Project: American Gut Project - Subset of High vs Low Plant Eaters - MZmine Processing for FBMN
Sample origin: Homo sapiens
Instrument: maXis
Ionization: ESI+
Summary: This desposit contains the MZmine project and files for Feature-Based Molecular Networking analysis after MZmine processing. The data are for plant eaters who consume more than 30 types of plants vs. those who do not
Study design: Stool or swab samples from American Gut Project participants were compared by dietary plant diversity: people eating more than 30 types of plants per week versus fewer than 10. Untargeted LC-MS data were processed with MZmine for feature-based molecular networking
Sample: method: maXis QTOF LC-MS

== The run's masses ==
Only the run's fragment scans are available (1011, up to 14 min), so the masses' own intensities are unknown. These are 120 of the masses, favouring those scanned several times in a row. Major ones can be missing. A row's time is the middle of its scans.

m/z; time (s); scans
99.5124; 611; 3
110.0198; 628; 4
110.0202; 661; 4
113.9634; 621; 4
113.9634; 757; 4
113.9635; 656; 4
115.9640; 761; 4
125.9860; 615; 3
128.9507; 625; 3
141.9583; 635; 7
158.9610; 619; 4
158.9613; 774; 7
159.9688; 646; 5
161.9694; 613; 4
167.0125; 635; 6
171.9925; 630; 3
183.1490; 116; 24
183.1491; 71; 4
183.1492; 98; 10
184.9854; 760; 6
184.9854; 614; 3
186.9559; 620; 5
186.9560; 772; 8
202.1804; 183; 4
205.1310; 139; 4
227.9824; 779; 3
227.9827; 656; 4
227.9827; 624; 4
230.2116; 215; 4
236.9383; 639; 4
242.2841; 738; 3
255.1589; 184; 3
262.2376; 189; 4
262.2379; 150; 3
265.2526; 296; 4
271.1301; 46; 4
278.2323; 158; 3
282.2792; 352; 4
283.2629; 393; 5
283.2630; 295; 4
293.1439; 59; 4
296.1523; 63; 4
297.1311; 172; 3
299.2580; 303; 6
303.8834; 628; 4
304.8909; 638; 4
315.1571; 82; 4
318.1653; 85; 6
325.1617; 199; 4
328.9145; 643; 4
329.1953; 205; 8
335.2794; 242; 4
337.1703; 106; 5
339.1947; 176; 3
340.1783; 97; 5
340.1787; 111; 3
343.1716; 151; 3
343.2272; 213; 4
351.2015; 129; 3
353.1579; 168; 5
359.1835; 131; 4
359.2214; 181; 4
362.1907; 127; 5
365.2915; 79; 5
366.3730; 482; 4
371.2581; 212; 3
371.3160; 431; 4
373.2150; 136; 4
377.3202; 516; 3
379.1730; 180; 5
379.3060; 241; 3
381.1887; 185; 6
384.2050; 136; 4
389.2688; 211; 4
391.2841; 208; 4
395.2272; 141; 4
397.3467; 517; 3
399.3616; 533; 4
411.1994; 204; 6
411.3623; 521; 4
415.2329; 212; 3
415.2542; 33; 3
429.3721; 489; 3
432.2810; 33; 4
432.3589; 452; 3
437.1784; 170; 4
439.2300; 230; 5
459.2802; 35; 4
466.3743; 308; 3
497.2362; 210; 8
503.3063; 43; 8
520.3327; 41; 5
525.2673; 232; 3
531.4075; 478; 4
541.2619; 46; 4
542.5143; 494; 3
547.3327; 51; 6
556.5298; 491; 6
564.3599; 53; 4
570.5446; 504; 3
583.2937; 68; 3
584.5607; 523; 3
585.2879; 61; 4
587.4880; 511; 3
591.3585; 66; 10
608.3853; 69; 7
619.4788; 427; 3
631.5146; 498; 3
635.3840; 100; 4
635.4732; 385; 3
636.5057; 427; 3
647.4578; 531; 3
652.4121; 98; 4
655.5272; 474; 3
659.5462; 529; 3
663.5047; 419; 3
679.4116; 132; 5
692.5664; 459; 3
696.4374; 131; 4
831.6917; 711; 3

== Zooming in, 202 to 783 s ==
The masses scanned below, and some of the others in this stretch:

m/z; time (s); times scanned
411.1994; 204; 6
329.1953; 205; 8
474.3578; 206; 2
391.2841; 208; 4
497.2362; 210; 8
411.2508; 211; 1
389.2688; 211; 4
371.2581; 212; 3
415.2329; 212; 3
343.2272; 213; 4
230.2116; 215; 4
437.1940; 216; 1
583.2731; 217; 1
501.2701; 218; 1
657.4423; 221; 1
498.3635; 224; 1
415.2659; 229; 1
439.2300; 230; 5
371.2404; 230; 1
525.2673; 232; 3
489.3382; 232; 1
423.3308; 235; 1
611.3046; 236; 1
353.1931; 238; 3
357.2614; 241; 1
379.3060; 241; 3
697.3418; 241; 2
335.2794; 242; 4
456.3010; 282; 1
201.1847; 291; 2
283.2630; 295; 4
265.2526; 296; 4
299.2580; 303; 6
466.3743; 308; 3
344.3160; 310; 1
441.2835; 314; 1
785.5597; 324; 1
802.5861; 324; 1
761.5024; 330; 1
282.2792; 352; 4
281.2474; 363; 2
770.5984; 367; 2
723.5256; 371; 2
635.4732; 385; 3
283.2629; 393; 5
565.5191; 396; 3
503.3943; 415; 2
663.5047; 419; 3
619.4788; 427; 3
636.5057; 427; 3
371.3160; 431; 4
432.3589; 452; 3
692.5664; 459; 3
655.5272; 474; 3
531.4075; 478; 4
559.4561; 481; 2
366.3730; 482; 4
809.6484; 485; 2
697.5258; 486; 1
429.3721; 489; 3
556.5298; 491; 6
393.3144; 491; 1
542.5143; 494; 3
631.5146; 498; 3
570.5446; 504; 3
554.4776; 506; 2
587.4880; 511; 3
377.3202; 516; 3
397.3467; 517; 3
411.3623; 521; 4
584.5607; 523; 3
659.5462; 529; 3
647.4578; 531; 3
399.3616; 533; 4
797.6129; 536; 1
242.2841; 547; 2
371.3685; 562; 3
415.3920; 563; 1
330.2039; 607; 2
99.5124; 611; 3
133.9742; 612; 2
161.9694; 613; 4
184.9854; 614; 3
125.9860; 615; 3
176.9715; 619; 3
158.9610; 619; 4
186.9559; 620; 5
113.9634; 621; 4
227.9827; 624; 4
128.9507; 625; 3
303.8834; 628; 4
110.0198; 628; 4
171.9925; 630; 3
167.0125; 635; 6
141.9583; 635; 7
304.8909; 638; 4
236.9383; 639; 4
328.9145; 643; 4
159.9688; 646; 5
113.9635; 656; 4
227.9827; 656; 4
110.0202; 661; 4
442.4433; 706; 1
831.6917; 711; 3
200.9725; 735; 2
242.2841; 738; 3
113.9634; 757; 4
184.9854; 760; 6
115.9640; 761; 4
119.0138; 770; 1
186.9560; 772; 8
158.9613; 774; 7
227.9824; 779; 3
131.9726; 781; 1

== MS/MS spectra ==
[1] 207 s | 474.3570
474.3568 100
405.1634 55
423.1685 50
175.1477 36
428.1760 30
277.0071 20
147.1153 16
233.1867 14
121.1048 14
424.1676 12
Tentative composition C29H48NO4+. Some main peaks are unassigned, so the spectrum may be mixed.

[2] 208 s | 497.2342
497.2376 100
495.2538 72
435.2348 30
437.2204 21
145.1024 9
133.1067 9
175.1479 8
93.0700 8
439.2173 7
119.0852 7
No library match. Formula: undetermined. By mass alone: 119.0852 C9H11+, 93.0700 C7H9+.

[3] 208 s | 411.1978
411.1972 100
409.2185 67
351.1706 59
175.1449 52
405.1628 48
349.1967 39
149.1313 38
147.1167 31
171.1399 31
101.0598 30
Tentative composition C19H32NaO8+. This scan alone may not settle the call.

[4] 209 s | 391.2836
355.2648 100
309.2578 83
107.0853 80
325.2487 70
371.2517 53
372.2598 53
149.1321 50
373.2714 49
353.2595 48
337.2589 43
The ion is C24H39O4+. Some main peaks are unassigned, so the spectrum may be mixed.

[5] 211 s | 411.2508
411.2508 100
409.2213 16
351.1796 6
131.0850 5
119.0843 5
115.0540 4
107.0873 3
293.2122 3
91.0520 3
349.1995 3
Tentative composition C24H36NaO4+.

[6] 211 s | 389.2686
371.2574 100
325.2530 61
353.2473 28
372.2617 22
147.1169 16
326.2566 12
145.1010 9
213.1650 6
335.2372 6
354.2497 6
Tentatively 3,12-Diketocholanic acid, CC(CCC(=O)O)C1CCC2C3CCC4CC(=O)CCC4(C)C3CC(=O)C12C or a related isomer (C24H36O4, [M+H]+). Class: Steroids and steroid derivatives.
Ranked candidates for C24H36O4 [M+H]+:
  3,12-Diketocholanic acid, CC(CCC(=O)O)C1CCC2C3CCC4CC(=O)CCC4(C)C3CC(=O)C12C: 0.32
  7,12-Dioxo-5beta-cholan-24-oic acid, CC(CCC(=O)O)C1CCC2C3C(=O)CC4CCCCC4(C)C3CC(=O)C12C: 0.05
  not listed: 0.63
Peak assignments:
  145.1010: C11H13+
  147.1169: C11H15+
  325.2530: C23H33O+
  335.2372: C24H31O+
  353.2473: C24H33O2+
  371.2574: C24H35O3+

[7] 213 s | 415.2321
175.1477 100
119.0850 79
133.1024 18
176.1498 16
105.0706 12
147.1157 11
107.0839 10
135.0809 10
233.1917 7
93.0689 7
Likely formula C21H34O8 ([M+H]+, ion C21H35O8+).
Ranked candidates for C21H34O8 [M+H]+:
  CC(=O)OC(C)C=CC1=C(C)CC(OC2OC(CO)C(O)C(O)C2O)CC1(C)C (in silico): 0.11
  not listed: 0.89
Peak assignments:
  93.0689: C7H9+
  105.0706: C8H9+
  119.0850: C9H11+
  135.0809: C9H11O+
  147.1157: C11H15+
  175.1477: C13H19+

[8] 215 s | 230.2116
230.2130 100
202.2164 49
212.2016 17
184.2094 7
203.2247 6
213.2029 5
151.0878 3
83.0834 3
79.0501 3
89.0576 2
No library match. Ranked ion formulas (unconfirmed): C13H28NO2+ 0.93. Top candidate: [M+H]+ of C13H27NO2. Assuming C13H28NO2+: fragments: 212.2016 C13H26NO+, 202.2164 C12H28NO+. Neutral losses: H2O to 212.2016, CO to 202.2164.

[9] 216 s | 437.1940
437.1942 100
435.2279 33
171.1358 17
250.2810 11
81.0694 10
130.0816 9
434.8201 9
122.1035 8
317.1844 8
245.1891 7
Tentative composition C24H30NaO6+. This scan alone may not settle the call.

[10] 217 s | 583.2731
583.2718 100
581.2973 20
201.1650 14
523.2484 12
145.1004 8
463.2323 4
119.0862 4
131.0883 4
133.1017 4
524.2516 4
Tentative composition C27H44NaO12+. This scan alone may not settle the call.

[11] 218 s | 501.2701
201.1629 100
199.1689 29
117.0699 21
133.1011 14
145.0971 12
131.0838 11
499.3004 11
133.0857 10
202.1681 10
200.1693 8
Tentative composition C25H41O10+.
Peak assignments:
  117.0699: C9H9+
  133.0857: C6H13O3+
  133.1011: C10H13+
  199.1689: C12H23O2+
  201.1629: C15H21+

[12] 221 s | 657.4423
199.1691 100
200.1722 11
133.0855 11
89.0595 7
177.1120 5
Tentatively CCCCCCCCCC(=O)OCCOCCOCCOCCOCCOCCOCCOCCOCCOCCOCCO or a related isomer (C32H64O13, [M+H]+).
Ranked candidates for C32H64O13 [M+H]+:
  CCCCCCCCCC(=O)OCCOCCOCCOCCOCCOCCOCCOCCOCCOCCOCCO: 0.47
  not listed: 0.53
Peak assignments:
  89.0595: C4H9O2+
  133.0855: C6H13O3+
  177.1120: C8H17O4+
  199.1691: C12H23O2+

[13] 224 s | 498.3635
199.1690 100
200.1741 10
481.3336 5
[M+NH4]+ of C24H48O9, probably CCCCCCCCCC(=O)OCCOCCOCCOCCOCCOCCOCCO.
Ranked candidates for C24H48O9 [M+NH4]+:
  CCCCCCCCCC(=O)OCCOCCOCCOCCOCCOCCOCCO: 0.72
  not listed: 0.28
Peak assignments:
  199.1690: C12H23O2+ (piece *CCOC(=O)CCCCCCCCC)
  481.3336: C24H49O9+

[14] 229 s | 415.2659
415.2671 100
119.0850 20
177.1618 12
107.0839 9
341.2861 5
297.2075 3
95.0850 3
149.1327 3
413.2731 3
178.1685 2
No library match. Formula: undetermined. By mass alone: 149.1327 C11H17+, 119.0850 C9H11+, 95.0850 C7H11+.

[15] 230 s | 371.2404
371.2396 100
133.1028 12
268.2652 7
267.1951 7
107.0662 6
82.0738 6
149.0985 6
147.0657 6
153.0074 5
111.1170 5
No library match. Formula: undetermined. By mass alone: 111.1170 C8H15+.

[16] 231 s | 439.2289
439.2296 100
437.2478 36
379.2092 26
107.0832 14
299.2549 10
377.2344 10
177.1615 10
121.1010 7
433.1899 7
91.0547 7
Tentative composition C21H36NaO8+.
Peak assignments:
  91.0547: C7H7+
  121.1010: C9H13+
  379.2092: C19H32NaO6+
  439.2296: C21H36NaO8+ (precursor)

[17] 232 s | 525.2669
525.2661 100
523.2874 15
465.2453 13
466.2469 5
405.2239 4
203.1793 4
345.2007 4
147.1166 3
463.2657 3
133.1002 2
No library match. Formula: undetermined. Neutral losses: C2H4O2 to 465.2453. By mass alone: 147.1166 C11H15+, 133.1002 C10H13+.

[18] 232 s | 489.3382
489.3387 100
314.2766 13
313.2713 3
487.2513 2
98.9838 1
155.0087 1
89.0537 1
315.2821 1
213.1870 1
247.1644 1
Tentative composition C24H50NaO8+. This ion alone may not settle the call.

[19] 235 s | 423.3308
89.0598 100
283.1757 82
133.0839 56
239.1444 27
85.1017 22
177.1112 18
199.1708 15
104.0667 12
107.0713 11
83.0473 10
Tentative composition C22H47O7+. This scan alone may not settle the call.
Ranked candidates for C22H46O7 [M+H]+:
  CCCCCCCCCCOCCOCCOCCOCCOCCOCCO: 0.25
  OCCCCCCCCCCCCOCCOCCOCCOCCOCCO: 0.05
  not listed: 0.70
Peak assignments:
  85.1017: C6H13+
  89.0598: C4H9O2+
  177.1112: C8H17O4+
  283.1757: C12H27O7+

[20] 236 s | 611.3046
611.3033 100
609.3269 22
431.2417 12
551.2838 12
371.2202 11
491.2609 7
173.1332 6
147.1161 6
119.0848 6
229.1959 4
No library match. Formula: undetermined. Neutral losses: C2H4O2 to 551.2838, C6H12O6 to 431.2417. By mass alone: 173.1332 C13H17+, 147.1161 C11H15+, 119.0848 C9H11+.

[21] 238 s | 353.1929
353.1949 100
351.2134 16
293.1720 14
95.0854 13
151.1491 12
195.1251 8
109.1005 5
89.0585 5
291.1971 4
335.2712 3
Tentative composition C17H30NaO6+. This scan alone may not settle the call.

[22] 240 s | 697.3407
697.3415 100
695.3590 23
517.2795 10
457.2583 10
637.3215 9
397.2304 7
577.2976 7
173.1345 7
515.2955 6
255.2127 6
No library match. Formula: undetermined. Neutral losses: C2H4O2 to 637.3215, C6H12O6 to 517.2795.

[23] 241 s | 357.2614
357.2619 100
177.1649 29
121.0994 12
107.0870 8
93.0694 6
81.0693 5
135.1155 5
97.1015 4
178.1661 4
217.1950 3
The ion is C18H38NaO5+. This ion alone may not settle the call.

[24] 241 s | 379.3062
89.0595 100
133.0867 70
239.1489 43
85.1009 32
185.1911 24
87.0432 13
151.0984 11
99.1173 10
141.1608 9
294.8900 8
Likely formula C20H42O6 ([M+H]+, ion C20H43O6+). This scan alone may not settle the call.
Ranked candidates for C20H42O6 [M+H]+:
  2-[2-[2-[2-(2-decoxyethoxy)ethoxy]ethoxy]ethoxy]ethanol, CCCCCCCCCCOCCOCCOCCOCCOCCO: 0.28
  CC(C)CCCCCCCOCCOCCOCCOCCOCCO: 0.06
  CCCCCCC(C)CCOCCOCCOCCOCCOCCO: 0.04
  CCCCCCCC(C)COCCOCCOCCOCCOCCO: 0.03
  not listed: 0.59
Peak assignments:
  85.1009: C6H13+
  87.0432: C4H7O2+
  89.0595: C4H9O2+
  99.1173: C7H15+
  239.1489: C10H23O6+

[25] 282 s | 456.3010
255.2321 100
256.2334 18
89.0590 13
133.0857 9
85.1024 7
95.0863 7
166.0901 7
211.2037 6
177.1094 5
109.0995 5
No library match. Formula: undetermined. By mass alone: 95.0863 C7H11+, 89.0590 C4H9O2+.

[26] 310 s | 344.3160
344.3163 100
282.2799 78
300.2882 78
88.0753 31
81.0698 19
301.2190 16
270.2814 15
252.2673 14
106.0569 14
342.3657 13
Likely formula C20H41NO3 ([M+H]+, ion C20H42NO3+).
Peak assignments:
  81.0698: C6H9+
  88.0753: C4H10NO+
  252.2673: C17H34N+
  282.2799: C18H36NO+
  300.2882: C18H38NO2+
  344.3163: C20H42NO3+ (precursor)

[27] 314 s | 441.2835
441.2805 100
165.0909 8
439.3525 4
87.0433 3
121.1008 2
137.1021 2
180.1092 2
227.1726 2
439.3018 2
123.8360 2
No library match. Formula: undetermined. By mass alone: 121.1008 C9H13+, 87.0433 C4H7O2+.

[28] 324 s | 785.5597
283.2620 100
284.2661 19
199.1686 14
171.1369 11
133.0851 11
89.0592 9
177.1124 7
Tentatively CCCCCCCCCCCCCCCC(=O)OCCOCCOCCOCCOCCOCCOCCOCCOCCOCCOCCOCCO or a related isomer (C40H80O14, [M+H]+).
Peak assignments:
  89.0592: C4H9O2+
  133.0851: C6H13O3+
  171.1369: C10H19O2+
  177.1124: C8H17O4+
  199.1686: C12H23O2+
  283.2620: C18H35O2+

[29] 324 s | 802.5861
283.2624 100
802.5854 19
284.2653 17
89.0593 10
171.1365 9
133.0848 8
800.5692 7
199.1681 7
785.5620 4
Elutes with scan 28, and the two masses fit one molecule, C40H80O14, as [M+H]+ there and [M+NH4]+ here. Likely CCCCCCCCCCCCCCCC(=O)OCCOCCOCCOCCOCCOCCOCCOCCOCCOCCOCCOCCO or a close isomer (C40H80O14, [M+NH4]+). Class: Fatty Acyls.
Peak assignments:
  89.0593: C4H9O2+
  133.0848: C6H13O3+
  199.1681: C12H23O2+
  283.2624: C18H35O2+
  785.5620: C40H81O14+
  802.5854: C40H84NO14+ (precursor)

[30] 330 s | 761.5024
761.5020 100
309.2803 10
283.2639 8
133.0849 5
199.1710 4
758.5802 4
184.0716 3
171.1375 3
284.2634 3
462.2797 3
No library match. Formula: undetermined.

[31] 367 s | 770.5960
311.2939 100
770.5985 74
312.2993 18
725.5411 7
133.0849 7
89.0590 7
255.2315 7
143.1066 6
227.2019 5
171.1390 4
Tentatively CCCCCCCCCCCCCCCCCC(=O)OCCOCCOCCOCCOCCOCCOCCOCCOCCOCCOCC or a related isomer (C40H80O12, [M+NH4]+). This scan alone may not settle the call.
Peak assignments:
  89.0590: C4H9O2+
  133.0849: C6H13O3+
  143.1066: C8H15O2+
  255.2315: C16H31O2+
  311.2939: C20H39O2+
  725.5411: C38H77O12+
  770.5985: C40H84NO12+ (precursor)

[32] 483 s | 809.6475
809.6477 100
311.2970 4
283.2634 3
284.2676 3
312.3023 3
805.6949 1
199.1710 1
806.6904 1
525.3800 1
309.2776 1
Tentative composition C46H90NaO9+. This ion alone may not settle the call.

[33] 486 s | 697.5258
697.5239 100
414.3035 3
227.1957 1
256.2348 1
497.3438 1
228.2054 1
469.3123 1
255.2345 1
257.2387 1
Tentative composition C38H74NaO9+. This ion alone may not settle the call.

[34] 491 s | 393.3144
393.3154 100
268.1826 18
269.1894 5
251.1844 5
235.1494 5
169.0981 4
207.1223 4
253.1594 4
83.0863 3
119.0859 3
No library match. Ranked ion formulas (unconfirmed): C28H41O+ 0.61. Assuming C28H41O+: fragment formulas: 269.1894 C19H25O+, 253.1594 C18H21O+, 119.0859 C9H11+, 83.0863 C6H11+.

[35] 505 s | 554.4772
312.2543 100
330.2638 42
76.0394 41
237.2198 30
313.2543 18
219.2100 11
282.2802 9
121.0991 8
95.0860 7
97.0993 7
Tentatively CC(C)CCCCCCCCCCCC(=O)OC(CCCCCCCCCCC(C)C)CC(=O)NCC(=O)O or a related isomer (C33H63NO5, [M+H]+). Class: Carboxylic acids and derivatives.
Ranked candidates for C33H63NO5 [M+H]+:
  CC(C)CCCCCCCCCCCC(=O)OC(CCCCCCCCCCC(C)C)CC(=O)NCC(=O)O: 0.15
  Topostin B-553, CCCCCCCCCCCCCC(CC(=O)NCC(=O)O)OC(=O)CCCCCCCCCCCC(C)C: 0.10
  not listed: 0.75
Peak assignments:
  76.0394: C2H6NO2+
  95.0860: C7H11+
  219.2100: C16H27+
  237.2198: C16H29O+
  282.2802: C18H36NO+
  312.2543: C18H34NO3+
  330.2638: C18H36NO4+

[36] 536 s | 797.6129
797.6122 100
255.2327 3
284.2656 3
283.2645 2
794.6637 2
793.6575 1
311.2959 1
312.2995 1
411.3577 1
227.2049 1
Tentative composition C44H86NaO10+. This ion alone may not settle the call.

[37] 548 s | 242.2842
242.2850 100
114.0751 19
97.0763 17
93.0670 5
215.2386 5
The ion is C16H36N+.

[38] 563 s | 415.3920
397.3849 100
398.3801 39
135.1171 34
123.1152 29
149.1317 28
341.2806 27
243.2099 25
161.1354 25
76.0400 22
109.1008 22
The ion is C29H51O+.

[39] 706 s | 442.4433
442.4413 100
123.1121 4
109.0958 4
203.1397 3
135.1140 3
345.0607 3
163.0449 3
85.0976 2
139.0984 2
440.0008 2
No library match. Formula: undetermined.

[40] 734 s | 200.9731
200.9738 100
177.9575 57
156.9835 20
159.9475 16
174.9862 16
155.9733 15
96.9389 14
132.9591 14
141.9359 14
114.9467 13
Likely inorganic or metal-containing ion.

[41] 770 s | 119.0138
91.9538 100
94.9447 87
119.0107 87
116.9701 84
Likely inorganic or metal-containing ion. This scan alone may not settle the call.

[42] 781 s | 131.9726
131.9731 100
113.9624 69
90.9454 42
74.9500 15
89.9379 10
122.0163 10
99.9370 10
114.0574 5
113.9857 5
Likely inorganic or metal-containing ion.

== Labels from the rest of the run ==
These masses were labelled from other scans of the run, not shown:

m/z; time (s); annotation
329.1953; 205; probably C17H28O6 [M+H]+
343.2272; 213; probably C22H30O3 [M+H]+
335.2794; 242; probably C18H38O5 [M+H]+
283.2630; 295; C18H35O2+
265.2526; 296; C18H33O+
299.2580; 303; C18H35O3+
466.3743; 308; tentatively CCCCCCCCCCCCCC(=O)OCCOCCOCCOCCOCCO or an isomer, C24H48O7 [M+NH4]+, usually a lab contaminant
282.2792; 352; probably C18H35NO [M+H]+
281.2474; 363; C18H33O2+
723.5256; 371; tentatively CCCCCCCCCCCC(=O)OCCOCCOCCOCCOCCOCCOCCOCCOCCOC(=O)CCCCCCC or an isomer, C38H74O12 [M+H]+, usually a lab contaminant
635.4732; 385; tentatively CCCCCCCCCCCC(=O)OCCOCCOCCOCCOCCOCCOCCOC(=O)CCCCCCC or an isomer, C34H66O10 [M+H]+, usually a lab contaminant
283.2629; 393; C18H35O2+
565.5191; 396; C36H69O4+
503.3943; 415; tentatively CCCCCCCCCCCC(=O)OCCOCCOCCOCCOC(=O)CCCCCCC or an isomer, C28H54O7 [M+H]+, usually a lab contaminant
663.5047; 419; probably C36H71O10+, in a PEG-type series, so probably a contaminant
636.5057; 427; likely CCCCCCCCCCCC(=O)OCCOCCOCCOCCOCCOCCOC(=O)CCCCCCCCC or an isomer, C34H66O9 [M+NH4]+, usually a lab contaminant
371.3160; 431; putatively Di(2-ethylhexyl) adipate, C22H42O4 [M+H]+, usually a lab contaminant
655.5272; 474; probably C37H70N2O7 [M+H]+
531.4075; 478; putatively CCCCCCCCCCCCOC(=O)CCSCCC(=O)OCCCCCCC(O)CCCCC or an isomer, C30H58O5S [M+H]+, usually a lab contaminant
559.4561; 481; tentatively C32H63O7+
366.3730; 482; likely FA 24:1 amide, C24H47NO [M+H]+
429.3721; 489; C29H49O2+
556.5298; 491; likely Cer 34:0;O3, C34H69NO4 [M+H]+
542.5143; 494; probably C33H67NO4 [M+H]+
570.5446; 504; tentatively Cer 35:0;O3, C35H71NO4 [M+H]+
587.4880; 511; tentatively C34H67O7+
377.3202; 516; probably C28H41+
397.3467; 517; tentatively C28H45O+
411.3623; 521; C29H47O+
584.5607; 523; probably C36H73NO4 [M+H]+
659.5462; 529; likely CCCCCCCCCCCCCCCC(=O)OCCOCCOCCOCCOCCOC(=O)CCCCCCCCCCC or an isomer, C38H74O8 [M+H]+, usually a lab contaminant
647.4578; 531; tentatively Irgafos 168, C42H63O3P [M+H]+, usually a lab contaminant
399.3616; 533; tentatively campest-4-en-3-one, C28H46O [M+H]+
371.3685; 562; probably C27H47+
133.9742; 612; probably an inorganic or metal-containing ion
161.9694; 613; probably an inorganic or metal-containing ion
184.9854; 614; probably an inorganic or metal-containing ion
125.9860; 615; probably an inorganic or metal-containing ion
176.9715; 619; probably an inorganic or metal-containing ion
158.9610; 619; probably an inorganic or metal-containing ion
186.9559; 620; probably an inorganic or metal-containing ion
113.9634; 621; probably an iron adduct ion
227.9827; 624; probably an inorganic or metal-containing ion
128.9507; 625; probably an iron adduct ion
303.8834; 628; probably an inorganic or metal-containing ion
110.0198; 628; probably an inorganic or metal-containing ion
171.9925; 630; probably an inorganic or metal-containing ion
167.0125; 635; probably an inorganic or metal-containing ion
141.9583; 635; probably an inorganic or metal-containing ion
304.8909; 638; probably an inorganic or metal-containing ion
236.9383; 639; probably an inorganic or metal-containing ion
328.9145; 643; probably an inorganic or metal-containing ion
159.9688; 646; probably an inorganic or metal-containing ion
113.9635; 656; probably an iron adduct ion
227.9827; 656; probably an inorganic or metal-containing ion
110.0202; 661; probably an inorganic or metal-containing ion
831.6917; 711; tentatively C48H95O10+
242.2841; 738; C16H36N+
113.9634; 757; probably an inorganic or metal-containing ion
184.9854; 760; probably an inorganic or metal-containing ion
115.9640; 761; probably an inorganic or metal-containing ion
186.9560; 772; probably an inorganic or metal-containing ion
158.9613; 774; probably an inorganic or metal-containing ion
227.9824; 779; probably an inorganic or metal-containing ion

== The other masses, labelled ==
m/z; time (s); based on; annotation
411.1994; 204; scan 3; tentatively C19H32NaO8+
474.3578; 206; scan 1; tentatively C29H48NO4+ (the spectrum may be mixed)
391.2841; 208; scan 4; probably C24H39O4+ (the spectrum may be mixed)
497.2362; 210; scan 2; no label
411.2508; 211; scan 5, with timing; probably [M+Na]+ of the molecule that gives 389.2688 (tentatively 3,12-Diketocholanic acid or an isomer)
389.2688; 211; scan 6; tentatively 3,12-Diketocholanic acid or an isomer, C24H36O4 [M+H]+
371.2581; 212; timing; probably [M+H-H2O]+ of the molecule that gives 389.2688 (tentatively 3,12-Diketocholanic acid or an isomer)
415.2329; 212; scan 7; probably C21H34O8 [M+H]+
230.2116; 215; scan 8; no label
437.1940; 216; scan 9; tentatively C24H30NaO6+
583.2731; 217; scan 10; tentatively C27H44NaO12+
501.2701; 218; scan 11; tentatively C25H41O10+
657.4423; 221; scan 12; tentatively CCCCCCCCCC(=O)OCCOCCOCCOCCOCCOCCOCCOCCOCCOCCOCCO or an isomer, C32H64O13 [M+H]+, usually a lab contaminant
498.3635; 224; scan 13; likely CCCCCCCCCC(=O)OCCOCCOCCOCCOCCOCCOCCO, C24H48O9 [M+NH4]+, usually a lab contaminant
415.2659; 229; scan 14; no label
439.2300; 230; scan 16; tentatively C21H36NaO8+
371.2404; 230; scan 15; no label
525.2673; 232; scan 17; no label
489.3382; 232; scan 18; tentatively C24H50NaO8+
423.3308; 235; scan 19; tentatively C22H47O7+
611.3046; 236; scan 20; no label
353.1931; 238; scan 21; tentatively C17H30NaO6+
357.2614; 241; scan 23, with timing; probably [M+Na]+ of the molecule that gives 335.2794 (C18H38O5)
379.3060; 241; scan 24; probably C20H42O6 [M+H]+
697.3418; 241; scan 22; no label
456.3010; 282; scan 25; no label
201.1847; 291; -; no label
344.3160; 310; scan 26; probably C20H41NO3 [M+H]+
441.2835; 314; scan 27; no label
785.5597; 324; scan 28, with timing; probably [M+H]+ of the molecule that gives 802.5861 (C40H80O14), usually a lab contaminant
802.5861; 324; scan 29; likely CCCCCCCCCCCCCCCC(=O)OCCOCCOCCOCCOCCOCCOCCOCCOCCOCCOCCOCCO or an isomer, C40H80O14 [M+NH4]+, usually a lab contaminant
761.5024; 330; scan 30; no label
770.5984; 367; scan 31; tentatively CCCCCCCCCCCCCCCCCC(=O)OCCOCCOCCOCCOCCOCCOCCOCCOCCOCCOCC or an isomer, C40H80O12 [M+NH4]+, usually a lab contaminant
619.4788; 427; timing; probably [M+H]+ of the molecule that gives 636.5057 (C34H66O9), usually a lab contaminant
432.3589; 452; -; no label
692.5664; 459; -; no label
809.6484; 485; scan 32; tentatively C46H90NaO9+
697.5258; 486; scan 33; tentatively C38H74NaO9+
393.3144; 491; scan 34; no label
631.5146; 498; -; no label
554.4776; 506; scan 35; tentatively CC(C)CCCCCCCCCCCC(=O)OC(CCCCCCCCCCC(C)C)CC(=O)NCC(=O)O or an isomer, C33H63NO5 [M+H]+
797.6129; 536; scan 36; tentatively C44H86NaO10+
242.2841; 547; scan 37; probably C16H36N+
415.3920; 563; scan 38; probably C29H51O+
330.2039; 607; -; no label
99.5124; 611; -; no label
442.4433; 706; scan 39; no label
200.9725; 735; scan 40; probably an inorganic or metal-containing ion
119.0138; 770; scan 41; probably an inorganic or metal-containing ion
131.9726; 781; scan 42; probably an inorganic or metal-containing ion

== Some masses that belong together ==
- At 211 s, 3 masses probably come from one molecule, tentatively 3,12-Diketocholanic acid or an isomer (C24H36O4): 389.2688 [M+H]+, 411.2508 [M+Na]+ and 371.2581 [M+H-H2O]+.
- At 242 s, 2 masses probably come from one molecule, C18H38O5: 335.2794 [M+H]+ and 357.2614 [M+Na]+.
- At 324 s, 2 masses probably come from one molecule, likely CCCCCCCCCCCCCCCC(=O)OCCOCCOCCOCCOCCOCCOCCOCCOCCOCCOCCOCCO or an isomer (C40H80O14), usually a lab contaminant: 802.5861 [M+NH4]+ and 785.5597 [M+H]+.
- At 427 s, 2 masses probably come from one molecule, likely CCCCCCCCCCCC(=O)OCCOCCOCCOCCOCCOCCOC(=O)CCCCCCCCC or an isomer (C34H66O9), usually a lab contaminant: 636.5057 [M+NH4]+ and 619.4788 [M+H]+.